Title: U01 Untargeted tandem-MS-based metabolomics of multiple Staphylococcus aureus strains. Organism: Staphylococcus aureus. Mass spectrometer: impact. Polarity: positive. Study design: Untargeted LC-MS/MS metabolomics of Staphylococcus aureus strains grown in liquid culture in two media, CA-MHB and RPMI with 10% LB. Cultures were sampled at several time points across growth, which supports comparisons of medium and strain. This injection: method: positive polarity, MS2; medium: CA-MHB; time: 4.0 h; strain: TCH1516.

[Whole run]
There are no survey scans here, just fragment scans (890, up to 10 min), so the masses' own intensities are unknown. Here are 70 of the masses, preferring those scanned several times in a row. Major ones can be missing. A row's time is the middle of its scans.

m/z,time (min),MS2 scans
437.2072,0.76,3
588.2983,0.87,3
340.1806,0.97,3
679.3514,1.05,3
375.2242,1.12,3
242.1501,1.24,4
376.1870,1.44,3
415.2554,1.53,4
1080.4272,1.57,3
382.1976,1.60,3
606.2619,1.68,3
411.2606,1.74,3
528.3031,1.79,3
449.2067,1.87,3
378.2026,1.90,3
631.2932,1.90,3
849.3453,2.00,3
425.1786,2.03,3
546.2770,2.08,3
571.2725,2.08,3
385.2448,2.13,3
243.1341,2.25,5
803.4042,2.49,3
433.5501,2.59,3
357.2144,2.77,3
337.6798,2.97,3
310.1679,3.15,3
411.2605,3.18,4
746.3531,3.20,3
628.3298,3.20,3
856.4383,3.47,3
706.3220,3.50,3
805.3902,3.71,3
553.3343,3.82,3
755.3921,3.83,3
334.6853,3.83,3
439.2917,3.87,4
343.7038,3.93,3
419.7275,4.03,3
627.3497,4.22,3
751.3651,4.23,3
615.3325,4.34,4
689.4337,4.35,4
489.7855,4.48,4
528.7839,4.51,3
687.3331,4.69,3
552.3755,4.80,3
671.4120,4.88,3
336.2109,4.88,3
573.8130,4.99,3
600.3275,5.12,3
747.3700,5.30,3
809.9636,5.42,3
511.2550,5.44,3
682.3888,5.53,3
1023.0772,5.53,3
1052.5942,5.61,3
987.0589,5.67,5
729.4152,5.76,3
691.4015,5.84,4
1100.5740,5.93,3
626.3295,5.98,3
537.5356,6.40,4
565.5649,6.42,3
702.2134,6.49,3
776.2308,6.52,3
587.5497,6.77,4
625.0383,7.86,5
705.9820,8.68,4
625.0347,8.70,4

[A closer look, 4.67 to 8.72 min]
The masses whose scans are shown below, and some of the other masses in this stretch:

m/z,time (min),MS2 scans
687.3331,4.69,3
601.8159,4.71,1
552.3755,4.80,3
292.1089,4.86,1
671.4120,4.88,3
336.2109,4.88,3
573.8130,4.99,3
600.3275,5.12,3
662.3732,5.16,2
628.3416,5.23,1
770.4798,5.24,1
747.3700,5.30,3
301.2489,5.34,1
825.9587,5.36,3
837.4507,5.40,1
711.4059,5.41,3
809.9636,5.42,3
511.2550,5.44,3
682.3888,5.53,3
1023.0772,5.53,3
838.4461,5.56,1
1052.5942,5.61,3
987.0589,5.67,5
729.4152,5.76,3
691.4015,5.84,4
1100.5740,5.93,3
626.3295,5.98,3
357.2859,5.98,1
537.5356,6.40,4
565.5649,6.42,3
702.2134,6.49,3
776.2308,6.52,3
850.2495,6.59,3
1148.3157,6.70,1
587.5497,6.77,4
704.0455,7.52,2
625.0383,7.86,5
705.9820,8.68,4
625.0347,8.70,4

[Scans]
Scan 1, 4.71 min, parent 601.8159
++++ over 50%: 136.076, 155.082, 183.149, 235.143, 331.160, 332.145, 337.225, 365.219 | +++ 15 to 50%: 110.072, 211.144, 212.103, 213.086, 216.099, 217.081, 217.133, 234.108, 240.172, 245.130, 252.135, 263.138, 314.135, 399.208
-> No confident formula. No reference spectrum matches.

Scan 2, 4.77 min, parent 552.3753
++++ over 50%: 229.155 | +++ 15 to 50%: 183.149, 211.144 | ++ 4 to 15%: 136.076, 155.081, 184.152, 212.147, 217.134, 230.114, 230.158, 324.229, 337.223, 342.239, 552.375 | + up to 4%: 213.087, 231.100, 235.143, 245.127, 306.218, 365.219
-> Ion C28H50N5O6+, likely [M+H]+ of C28H49N5O6; structure open. Estimated probability 0.90.
Chance of each structure for C28H49N5O6 [M+H]+:
- CC(C)CC(N)C(=O)N1CCCC1C(=O)NC(CC(C)C)C(=O)N1CCCC1C(=O)NC(CC(C)C)C(=O)O (11%)
- CCC(C)C(N)C(=O)N1CCCC1C(=O)NC(C(=O)N1CCCC1C(=O)NC(C(=O)O)C(C)CC)C(C)CC (in silico) (4%)
- other (85%)

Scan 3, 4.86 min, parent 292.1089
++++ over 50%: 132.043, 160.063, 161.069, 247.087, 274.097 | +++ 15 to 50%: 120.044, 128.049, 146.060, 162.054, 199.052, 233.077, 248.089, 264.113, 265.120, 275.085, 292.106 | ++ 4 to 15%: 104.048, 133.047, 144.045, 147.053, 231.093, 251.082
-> Ion C17H14N3O2+, likely [M+H]+ of C17H13N3O2; structure open. Estimated probability 0.96.

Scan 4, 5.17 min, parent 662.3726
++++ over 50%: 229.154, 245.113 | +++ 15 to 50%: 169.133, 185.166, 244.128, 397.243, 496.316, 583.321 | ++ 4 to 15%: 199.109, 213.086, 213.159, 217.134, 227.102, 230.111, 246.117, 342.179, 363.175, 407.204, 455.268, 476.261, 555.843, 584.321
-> Mass differences fit C6H6 to 584.321. No confident formula. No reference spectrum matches.

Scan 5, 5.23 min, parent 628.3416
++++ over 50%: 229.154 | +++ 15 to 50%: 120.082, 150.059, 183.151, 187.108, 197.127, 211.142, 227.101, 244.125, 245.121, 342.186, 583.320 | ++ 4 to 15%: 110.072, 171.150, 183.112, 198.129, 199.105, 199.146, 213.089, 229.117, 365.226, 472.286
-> Mass differences fit CH3NO to 583.320. Small ions: 171.150 C9H19N2O+. No confident formula. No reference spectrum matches.

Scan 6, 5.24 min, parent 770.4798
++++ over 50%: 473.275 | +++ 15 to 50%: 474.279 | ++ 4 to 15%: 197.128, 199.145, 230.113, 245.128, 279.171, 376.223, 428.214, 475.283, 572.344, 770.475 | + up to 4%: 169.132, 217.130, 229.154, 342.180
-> Ion C40H64N7O8+, likely [M+H]+ of C40H63N7O8; structure open. Estimated probability 0.95.
Chance of each structure for C40H63N7O8 [M+H]+:
- CC(C)CC(NC(=O)C(Cc1ccccc1)NC(=O)C1CCCN1C(=O)C1CCCN1C(=O)C(NC(=O)C(NC(=O)C(N)C(C)C)C(C)C)C(C)C)C(=O)O (in silico) (15%)
- other (85%)

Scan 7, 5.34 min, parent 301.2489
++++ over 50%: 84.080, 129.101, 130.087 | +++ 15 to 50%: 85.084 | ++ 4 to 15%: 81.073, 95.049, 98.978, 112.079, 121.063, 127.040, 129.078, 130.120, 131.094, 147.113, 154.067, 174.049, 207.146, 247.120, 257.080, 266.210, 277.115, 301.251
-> Formula C16H32N2O3, ion [M+H]+. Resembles Lys-C10:0 (CCCCCCCCCC(=O)NC(CCCCN)C(=O)O) but not peak for peak; possibly an isomer. Ambiguous: C10:0 N-Acyl Lysine (CCCCCCCCCC(=O)NCCCCC(N)C(=O)O) fits too.

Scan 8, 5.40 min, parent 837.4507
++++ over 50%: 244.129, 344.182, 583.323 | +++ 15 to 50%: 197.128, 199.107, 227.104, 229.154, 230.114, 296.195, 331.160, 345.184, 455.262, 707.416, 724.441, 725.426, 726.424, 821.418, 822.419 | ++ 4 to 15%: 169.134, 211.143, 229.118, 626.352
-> Small ions: 169.134 C9H17N2O+. No confident formula. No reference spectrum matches.

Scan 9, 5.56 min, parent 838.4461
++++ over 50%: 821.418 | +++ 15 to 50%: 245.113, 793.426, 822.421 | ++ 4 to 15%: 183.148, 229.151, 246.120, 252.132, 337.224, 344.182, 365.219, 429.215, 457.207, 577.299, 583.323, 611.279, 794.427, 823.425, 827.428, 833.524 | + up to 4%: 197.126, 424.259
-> Mass differences fit NH3 to 821.418, CH3NO to 793.426. No confident formula. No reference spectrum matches.

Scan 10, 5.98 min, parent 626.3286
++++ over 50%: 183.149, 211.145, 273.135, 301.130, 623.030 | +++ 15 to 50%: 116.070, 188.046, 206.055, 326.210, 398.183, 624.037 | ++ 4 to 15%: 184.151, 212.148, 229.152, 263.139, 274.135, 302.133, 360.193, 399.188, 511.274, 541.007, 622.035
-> Ion C31H44N7O7+, likely [M+H]+ of C31H43N7O7; structure open. Estimated probability 0.93.

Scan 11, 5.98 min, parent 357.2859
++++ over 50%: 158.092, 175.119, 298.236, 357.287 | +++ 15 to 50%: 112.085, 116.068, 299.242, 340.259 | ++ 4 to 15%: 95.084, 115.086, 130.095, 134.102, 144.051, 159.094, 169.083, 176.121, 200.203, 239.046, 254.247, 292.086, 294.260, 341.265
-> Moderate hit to Arg-C12:0, CCCCCCCCCCCC(=O)NC(CCCN=C(N)N)C(=O)O; C18H36N4O3 as [M+H]+. The formula is firmer than the structure. Branching and double-bond position are not determined by this spectrum.

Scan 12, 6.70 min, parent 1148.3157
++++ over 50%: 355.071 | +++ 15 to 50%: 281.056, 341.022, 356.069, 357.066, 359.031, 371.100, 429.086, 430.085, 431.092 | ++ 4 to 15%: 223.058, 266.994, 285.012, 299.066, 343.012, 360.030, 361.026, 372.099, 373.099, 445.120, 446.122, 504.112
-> Reads as siloxane background ion. Estimated probability 0.95.

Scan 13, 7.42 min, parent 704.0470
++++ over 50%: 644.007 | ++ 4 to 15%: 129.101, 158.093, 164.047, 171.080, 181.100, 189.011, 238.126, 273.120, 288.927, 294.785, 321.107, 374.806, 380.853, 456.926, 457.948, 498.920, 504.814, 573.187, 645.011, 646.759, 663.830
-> Fragment formulas: 644.007 C15H16F2N3O23+, 129.101 C6H13N2O+. Formula only (level 4): C18H20F3N3O23, [M+H]+.

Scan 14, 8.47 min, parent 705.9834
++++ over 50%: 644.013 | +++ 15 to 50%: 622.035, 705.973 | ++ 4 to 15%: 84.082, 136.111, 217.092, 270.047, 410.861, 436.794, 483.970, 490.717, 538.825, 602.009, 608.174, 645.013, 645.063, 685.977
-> Small ions: 136.111 C9H14N+, 84.082 C5H10N+. No confident formula. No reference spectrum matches.

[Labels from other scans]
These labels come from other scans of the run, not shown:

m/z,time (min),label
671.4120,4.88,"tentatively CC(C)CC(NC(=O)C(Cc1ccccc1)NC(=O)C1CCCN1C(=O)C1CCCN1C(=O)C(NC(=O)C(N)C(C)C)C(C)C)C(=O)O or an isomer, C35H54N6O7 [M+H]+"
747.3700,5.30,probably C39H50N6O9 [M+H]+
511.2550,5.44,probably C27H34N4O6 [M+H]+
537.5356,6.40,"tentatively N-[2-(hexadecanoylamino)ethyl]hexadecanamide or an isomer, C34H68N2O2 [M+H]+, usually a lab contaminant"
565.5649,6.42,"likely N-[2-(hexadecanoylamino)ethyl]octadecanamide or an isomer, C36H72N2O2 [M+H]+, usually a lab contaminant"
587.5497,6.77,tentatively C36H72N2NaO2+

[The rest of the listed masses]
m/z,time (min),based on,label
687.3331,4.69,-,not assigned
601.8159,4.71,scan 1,not assigned
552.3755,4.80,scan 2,probably C28H49N5O6 [M+H]+
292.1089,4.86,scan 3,probably C17H13N3O2 [M+H]+
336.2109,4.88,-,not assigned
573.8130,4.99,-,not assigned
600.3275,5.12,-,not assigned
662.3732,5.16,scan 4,not assigned
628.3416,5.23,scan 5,not assigned
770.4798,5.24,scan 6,probably C40H63N7O8 [M+H]+
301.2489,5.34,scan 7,"tentatively Lys-C10:0 or an isomer, C16H32N2O3 [M+H]+"
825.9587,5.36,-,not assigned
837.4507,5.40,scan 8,not assigned
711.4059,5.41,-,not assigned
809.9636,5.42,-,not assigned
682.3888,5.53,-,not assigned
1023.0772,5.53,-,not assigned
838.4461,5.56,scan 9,not assigned
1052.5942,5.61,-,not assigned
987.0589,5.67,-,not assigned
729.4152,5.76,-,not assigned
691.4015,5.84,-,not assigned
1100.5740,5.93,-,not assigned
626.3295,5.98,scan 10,probably C31H43N7O7 [M+H]+
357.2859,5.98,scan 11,"tentatively Arg-C12:0 or an isomer, C18H36N4O3 [M+H]+"
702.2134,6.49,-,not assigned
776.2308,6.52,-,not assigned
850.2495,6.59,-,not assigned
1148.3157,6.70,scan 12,probably a siloxane background ion
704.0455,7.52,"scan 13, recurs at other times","probably C18H20F3N3O23 [M+H]+ (perhaps background, or a peak's tail)"
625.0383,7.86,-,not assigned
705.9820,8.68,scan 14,not assigned
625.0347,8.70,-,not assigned